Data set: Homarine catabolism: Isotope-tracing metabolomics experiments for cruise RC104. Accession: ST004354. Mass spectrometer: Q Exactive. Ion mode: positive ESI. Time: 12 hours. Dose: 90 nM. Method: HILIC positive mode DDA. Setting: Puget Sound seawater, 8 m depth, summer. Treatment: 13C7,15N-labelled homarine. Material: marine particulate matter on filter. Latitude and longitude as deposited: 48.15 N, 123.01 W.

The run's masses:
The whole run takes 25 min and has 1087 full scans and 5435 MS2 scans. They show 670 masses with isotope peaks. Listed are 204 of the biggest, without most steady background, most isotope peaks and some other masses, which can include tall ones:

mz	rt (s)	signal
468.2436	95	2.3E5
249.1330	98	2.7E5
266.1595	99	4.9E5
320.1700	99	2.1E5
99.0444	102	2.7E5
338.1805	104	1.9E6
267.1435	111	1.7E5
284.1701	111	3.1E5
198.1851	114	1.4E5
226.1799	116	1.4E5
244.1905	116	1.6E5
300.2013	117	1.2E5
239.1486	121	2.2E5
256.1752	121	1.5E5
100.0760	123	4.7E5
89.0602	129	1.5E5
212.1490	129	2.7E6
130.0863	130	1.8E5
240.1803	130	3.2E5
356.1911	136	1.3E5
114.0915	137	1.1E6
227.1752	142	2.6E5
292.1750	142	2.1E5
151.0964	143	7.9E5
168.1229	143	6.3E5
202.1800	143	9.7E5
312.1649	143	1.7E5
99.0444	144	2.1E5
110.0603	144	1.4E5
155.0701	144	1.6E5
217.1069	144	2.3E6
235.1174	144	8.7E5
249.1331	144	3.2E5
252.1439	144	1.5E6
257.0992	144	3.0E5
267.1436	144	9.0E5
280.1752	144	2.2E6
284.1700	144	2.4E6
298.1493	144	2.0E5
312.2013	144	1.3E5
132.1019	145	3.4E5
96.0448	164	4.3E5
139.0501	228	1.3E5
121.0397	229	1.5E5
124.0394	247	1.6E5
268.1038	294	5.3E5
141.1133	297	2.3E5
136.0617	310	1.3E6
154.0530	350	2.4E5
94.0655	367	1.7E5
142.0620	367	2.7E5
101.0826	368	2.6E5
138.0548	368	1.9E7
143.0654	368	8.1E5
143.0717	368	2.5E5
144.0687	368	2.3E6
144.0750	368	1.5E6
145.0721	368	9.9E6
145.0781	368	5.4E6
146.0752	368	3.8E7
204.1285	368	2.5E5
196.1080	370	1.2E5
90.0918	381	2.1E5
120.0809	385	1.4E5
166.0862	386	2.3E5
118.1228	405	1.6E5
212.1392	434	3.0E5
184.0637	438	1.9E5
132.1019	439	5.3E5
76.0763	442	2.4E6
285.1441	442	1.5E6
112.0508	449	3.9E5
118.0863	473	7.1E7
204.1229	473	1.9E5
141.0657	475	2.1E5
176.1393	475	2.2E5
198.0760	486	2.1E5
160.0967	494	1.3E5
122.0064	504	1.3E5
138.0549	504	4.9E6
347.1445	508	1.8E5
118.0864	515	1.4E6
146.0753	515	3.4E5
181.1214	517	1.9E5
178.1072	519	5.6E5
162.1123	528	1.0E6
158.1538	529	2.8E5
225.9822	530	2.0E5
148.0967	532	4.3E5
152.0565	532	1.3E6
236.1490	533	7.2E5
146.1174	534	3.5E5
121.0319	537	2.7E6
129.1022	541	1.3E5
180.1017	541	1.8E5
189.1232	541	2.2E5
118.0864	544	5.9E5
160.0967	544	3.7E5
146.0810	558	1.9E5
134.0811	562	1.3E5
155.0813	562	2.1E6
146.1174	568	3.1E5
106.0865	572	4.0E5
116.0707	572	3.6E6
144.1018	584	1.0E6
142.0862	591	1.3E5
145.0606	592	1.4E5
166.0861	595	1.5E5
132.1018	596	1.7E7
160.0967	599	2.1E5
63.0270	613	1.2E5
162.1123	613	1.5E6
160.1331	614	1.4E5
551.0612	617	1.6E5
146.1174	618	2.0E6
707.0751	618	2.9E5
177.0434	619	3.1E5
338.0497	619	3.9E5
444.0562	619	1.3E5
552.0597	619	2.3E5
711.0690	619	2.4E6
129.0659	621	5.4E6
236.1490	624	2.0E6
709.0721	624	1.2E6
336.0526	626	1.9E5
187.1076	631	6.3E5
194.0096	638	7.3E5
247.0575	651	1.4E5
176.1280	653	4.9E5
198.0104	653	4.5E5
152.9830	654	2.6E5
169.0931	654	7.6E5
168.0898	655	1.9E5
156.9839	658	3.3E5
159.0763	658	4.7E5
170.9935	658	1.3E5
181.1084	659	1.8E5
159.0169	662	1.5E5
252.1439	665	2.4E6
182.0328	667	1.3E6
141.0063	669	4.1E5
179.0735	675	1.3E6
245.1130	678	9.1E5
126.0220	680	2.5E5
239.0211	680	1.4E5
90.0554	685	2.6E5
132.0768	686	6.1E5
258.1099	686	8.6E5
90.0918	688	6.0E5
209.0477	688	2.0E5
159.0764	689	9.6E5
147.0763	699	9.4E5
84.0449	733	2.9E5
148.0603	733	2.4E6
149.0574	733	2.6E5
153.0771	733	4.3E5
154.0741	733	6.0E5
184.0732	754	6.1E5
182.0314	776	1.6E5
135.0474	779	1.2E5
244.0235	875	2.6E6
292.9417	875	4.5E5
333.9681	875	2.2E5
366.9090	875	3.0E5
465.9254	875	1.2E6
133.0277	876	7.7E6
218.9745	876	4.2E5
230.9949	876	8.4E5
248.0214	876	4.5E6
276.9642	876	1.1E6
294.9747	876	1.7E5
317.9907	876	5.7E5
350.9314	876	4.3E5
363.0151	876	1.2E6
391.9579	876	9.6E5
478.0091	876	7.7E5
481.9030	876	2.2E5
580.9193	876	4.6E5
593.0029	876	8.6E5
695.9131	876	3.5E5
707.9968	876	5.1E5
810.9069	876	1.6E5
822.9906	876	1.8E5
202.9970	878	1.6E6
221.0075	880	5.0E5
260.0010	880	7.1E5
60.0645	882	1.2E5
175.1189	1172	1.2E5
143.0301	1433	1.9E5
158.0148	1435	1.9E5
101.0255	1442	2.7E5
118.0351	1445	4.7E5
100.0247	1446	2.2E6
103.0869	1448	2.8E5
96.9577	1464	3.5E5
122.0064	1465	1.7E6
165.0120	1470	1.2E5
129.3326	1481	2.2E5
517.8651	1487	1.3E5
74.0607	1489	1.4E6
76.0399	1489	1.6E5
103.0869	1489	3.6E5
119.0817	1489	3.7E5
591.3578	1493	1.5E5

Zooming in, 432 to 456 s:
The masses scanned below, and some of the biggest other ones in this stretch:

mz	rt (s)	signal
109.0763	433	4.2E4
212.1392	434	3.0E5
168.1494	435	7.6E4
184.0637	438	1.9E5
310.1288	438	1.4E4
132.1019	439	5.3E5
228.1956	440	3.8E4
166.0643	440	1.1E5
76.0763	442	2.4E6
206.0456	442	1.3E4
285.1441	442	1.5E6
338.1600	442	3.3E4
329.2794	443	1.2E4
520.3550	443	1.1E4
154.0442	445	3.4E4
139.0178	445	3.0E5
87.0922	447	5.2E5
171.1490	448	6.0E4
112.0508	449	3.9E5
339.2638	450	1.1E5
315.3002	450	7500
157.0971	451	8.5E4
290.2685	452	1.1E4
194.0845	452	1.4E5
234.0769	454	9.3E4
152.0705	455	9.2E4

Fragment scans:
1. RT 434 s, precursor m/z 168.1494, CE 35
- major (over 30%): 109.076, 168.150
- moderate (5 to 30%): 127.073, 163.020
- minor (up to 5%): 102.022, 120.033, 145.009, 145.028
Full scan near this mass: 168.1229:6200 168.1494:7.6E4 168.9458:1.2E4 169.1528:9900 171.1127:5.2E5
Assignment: C9H18N3+; most likely C9H17N3 as [M+H]+. No structure assigned.
Ranked candidates for C9H17N3 [M+H]+: N-[2-(1H-imidazol-5-yl)ethyl]-N-methylpropan-2-amine, CC(C)N(C)CCc1cnc[nH]1, p=0.07; N-[2-(1H-imidazol-5-yl)ethyl]-N-methylpropan-1-amine, CCCN(C)CCc1cnc[nH]1, p=0.06; none of these, p=0.87
Fragment ions: m/z 109.076 C6H9N2+ (C3H9N lost); m/z 168.150 C9H18N3+ (precursor)

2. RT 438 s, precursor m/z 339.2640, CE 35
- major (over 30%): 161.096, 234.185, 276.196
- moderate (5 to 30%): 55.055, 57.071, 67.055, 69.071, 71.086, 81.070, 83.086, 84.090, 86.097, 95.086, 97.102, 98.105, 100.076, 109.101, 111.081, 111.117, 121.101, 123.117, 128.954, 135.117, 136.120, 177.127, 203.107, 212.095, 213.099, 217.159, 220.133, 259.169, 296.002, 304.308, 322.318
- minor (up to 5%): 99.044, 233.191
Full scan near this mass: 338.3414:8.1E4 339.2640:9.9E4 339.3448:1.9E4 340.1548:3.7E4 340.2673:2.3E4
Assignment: By mass alone: 161.096 C11H13O+, 135.117 C10H15+, 123.117 C9H15+, 121.101 C9H13+, 111.117 C8H15+, 111.081 C7H11O+, 109.101 C8H13+, 100.076 C5H10NO+, 97.102 C7H13+, 95.086 C7H11+, 86.097 C5H12N+, 83.086 C6H11+, 81.070 C6H9+, 71.086 C5H11+. Formula: undetermined. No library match.

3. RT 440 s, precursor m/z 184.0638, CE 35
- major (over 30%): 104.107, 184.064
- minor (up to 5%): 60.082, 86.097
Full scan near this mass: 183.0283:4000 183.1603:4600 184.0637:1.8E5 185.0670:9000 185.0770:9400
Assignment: [M+H]+ of C5H13NO4S, probably choline sulfate, C[N+](C)(C)CCOS(=O)(=O)[O-]. Class: Organic sulfuric acids and derivatives.
Ranked candidates for C5H13NO4S [M+H]+: choline sulfate, C[N+](C)(C)CCOS(=O)(=O)[O-], p=0.82; none of these, p=0.18
Fragment ions: m/z 86.097 C5H12N+ (H2O4S lost); m/z 104.107 C5H14NO+ choline; m/z 184.064 C5H14NO4S+ (precursor)

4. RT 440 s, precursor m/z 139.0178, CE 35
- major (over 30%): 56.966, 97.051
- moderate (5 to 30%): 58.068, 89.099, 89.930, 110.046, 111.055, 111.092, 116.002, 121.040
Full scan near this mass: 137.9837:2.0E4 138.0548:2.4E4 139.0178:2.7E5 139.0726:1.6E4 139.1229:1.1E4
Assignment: Probably not a sample metabolite as such: calcium adduct ion, CaC4H7N2O+. A better scan would help confirm this.

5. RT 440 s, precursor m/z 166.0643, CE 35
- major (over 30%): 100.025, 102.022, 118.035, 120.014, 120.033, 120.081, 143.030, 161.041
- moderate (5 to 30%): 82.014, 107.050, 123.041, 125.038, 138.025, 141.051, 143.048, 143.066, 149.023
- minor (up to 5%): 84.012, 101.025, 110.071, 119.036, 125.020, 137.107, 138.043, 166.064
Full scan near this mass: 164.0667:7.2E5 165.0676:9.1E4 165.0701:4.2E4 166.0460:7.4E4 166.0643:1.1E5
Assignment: By mass alone: 107.050 C7H7O+. Formula: undetermined. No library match.

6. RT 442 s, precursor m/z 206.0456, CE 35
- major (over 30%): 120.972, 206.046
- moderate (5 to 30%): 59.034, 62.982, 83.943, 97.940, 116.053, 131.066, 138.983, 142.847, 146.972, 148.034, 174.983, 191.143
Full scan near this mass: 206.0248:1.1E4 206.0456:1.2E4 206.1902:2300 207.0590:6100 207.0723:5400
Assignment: Elutes with scan 3, and together they fit one molecule, C5H13NO4S, as [M+H]+ there and [M+Na]+ here. [M+Na]+ of C5H13NO4S, probably choline sulfate, C[N+](C)(C)CCOS(=O)(=O)[O-]. A better scan would help confirm this. The spectrum may be mixed.
Ranked candidates for C5H13NO4S [M+Na]+: choline sulfate, C[N+](C)(C)CCOS(=O)(=O)[O-], p=0.76; none of these, p=0.24
Fragment ions: m/z 146.972 C2H4NaO4S+ (C3H9N lost); m/z 206.046 C5H13NNaO4S+ (precursor)

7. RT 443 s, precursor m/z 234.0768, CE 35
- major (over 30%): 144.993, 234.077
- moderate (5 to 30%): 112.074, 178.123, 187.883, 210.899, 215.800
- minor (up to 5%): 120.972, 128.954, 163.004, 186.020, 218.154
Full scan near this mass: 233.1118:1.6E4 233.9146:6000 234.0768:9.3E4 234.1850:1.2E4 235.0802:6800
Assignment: Tentatively C[N+](C)(CCO)CCCS(=O)(=O)[O-] (C7H17NO4S, [M+Na]+).
Ranked candidates for C7H17NO4S [M+Na]+: C[N+](C)(CCO)CCCS(=O)(=O)[O-], p=0.54; none of these, p=0.46
Fragment ions: m/z 112.074 C4H11NNaO+; m/z 144.993 C3H6NaO3S+ (C4H11NO lost); m/z 234.077 C7H17NNaO4S+ (precursor)

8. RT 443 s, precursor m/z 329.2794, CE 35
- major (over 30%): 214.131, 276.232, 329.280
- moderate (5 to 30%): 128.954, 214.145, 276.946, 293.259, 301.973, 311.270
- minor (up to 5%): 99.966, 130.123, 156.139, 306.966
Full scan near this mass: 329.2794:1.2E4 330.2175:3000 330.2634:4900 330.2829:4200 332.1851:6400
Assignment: Tentative composition C18H37N2O3+.
Fragment ions: m/z 130.123 C7H16NO+; m/z 156.139 C9H18NO+; m/z 214.145 C11H20NO3+; m/z 276.232 C18H30NO+ (2 H2O + NH3 lost); m/z 293.259 C18H33N2O+ (2 H2O lost); m/z 311.270 C18H35N2O2+ (H2O lost); m/z 329.280 C18H37N2O3+ (precursor)

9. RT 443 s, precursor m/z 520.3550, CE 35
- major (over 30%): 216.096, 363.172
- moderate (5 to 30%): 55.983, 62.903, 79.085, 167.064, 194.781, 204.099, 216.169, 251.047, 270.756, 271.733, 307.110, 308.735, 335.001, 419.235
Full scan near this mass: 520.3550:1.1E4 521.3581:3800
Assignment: Tentative composition C30H51NO4P+. A better scan would help confirm this. Some main peaks are unassigned, so the spectrum may be mixed.

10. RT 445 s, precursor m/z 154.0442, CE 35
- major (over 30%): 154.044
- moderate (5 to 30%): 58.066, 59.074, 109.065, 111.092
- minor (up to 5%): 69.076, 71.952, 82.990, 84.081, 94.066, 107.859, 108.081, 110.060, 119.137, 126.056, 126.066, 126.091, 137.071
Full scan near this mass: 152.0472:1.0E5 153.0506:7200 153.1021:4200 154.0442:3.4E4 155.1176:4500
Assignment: By mass alone: 109.065 C7H9O+, 94.066 C6H8N+. Formula: undetermined. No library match.

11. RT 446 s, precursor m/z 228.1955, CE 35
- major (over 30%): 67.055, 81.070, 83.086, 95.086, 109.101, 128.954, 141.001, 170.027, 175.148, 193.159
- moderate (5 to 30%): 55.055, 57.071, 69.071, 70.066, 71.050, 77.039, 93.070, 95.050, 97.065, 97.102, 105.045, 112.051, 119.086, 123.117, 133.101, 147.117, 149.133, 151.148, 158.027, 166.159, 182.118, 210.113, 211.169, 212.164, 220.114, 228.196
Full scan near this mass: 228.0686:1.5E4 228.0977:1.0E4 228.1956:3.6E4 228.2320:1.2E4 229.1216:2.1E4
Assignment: C13H26NO2+; most likely C13H25NO2 as [M+H]+. No structure assigned. The spectrum may be mixed.
Ranked candidates for C13H25NO2 [M+H]+: 13-aminotridec-8-enoic acid, NCCCCC=CCCCCCCC(=O)O, p=0.33; none of these, p=0.67
Fragment ions: m/z 55.055 C4H7+; m/z 57.071 C4H9+; m/z 67.055 C5H7+; m/z 69.071 C5H9+; m/z 70.066 C4H8N+; m/z 71.050 C4H7O+; m/z 77.039 C6H5+; m/z 81.070 C6H9+; m/z 83.086 C6H11+; m/z 93.070 C7H9+; m/z 95.050 C6H7O+; m/z 95.086 C7H11+; m/z 97.065 C6H9O+; m/z 97.102 C7H13+; m/z 109.101 C8H13+; m/z 119.086 C9H11+; m/z 123.117 C9H15+; m/z 133.101 C10H13+; m/z 147.117 C11H15+; m/z 149.133 C11H17+; m/z 151.148 C11H19+ (C2H7NO2 lost); m/z 166.159 C11H20N+ (C2H6O2 lost); m/z 175.148 C13H19+ (2 H2O + NH3 lost); m/z 193.159 C13H21O+ (H2O + NH3 lost); m/z 211.169 C13H23O2+ (NH3 lost); m/z 212.164 C12H22NO2+ (CH4 lost); m/z 228.196 C13H26NO2+ (precursor)

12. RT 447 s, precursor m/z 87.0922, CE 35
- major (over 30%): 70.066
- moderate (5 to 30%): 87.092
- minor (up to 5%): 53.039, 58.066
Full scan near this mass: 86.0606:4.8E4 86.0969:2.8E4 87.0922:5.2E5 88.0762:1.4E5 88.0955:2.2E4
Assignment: C4H11N2+; most likely C4H10N2 as [M+H]+. No structure assigned.
Ranked candidates for C4H10N2 [M+H]+: 2-methylprop-1-ene-1,1-diamine, CC(C)=C(N)N, p=0.11; 1-imino-2-methylpropan-2-amine, CC(C)(N)C=N, p=0.04; but-3-ene-1,1-diamine, C=CCC(N)N, p=0.04; 2-(methylideneamino)propan-2-amine, C=NC(C)(C)N, p=0.04; pyrrolidin-3-amine, NC1CCNC1, p=0.03; none of these, p=0.74
Fragment ions: m/z 70.066 C4H8N+ (NH3 lost); m/z 87.092 C4H11N2+ (precursor)

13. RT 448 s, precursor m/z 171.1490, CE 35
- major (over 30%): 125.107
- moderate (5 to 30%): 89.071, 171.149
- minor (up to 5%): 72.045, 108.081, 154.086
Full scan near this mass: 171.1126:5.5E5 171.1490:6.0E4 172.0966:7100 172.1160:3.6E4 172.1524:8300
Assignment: Tentative composition C9H19N2O+. The call may need more than this one scan. The spectrum may be mixed.
Fragment ions: m/z 72.045 C3H6NO+ (C6H13N lost); m/z 89.071 C3H9N2O+ (C6H10 lost); m/z 125.107 C7H13N2+ (C2H6O lost); m/z 171.149 C9H19N2O+ (precursor)

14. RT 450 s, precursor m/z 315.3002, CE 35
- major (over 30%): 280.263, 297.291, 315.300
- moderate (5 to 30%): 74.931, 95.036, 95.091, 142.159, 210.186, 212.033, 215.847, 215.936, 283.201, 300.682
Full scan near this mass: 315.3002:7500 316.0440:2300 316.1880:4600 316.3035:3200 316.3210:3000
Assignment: The ion is C18H39N2O2+. A better scan would help confirm this.

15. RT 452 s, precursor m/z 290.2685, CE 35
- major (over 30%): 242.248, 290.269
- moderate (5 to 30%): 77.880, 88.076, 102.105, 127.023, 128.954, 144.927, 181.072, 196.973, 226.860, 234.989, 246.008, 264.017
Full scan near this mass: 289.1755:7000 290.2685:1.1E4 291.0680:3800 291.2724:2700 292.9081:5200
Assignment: Tentative composition C16H36NO3+. A better scan would help confirm this.

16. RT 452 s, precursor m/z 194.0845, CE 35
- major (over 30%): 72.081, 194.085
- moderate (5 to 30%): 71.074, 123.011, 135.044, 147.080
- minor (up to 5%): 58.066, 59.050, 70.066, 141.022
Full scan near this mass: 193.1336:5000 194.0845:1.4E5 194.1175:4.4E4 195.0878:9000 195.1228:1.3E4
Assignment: Tentative composition C7H16NO3S+.
Fragment ions: m/z 58.066 C3H8N+; m/z 72.081 C4H10N+; m/z 123.011 C3H7O3S+ (C4H9N lost); m/z 194.085 C7H16NO3S+ (precursor)

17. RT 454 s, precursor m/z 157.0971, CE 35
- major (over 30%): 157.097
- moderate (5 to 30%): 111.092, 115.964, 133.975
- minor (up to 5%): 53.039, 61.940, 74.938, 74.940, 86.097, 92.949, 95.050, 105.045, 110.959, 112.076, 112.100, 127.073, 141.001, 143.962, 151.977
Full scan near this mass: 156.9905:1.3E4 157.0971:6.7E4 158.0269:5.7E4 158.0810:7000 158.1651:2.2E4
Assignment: C7H13N2O2+; most likely C7H12N2O2 as [M+H]+. No structure assigned.

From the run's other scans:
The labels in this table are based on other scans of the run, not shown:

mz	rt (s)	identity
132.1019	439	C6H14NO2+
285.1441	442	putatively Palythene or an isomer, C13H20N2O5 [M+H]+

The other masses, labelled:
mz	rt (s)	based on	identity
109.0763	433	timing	probably an in-source fragment of the molecule that gives 168.1494 (C9H17N3)
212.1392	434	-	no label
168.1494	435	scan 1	probably C9H17N3 [M+H]+
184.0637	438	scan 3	likely choline sulfate, C5H13NO4S [M+H]+
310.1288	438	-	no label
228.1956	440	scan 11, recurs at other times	probably C13H25NO2 [M+H]+ (the spectrum may be mixed) (perhaps background, or a peak's tail)
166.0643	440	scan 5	no label
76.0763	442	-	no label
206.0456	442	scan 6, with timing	probably [M+Na]+ of the molecule that gives 184.0637 (likely choline sulfate)
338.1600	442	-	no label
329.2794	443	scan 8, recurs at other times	tentatively C18H37N2O3+ (perhaps background, or a peak's tail)
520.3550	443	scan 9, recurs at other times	tentatively C30H51NO4P+ (the spectrum may be mixed) (perhaps background, or a peak's tail)
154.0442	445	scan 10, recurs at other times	no label (perhaps background, or a peak's tail)
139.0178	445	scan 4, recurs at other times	probably a calcium adduct ion (perhaps background, or a peak's tail)
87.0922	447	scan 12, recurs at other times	probably C4H10N2 [M+H]+ (perhaps background, or a peak's tail)
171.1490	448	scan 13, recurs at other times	tentatively C9H19N2O+ (the spectrum may be mixed) (perhaps background, or a peak's tail)
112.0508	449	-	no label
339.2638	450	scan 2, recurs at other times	no label (perhaps background, or a peak's tail)
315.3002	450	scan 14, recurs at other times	probably C18H39N2O2+ (perhaps background, or a peak's tail)
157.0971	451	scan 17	probably C7H12N2O2 [M+H]+
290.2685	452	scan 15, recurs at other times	tentatively C16H36NO3+ (perhaps background, or a peak's tail)
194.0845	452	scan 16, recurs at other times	tentatively C7H16NO3S+ (perhaps background, or a peak's tail)
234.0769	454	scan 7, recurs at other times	tentatively C[N+](C)(CCO)CCCS(=O)(=O)[O-], C7H17NO4S [M+Na]+, usually a lab contaminant (perhaps background, or a peak's tail)
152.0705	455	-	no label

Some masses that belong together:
- At 435 s, 2 masses probably come from one molecule, C9H17N3: 168.1494 [M+H]+ and 109.0763 fragment.
- At 438 s, 2 masses probably come from one molecule, likely choline sulfate (C5H13NO4S): 184.0637 [M+H]+ and 206.0456 [M+Na]+.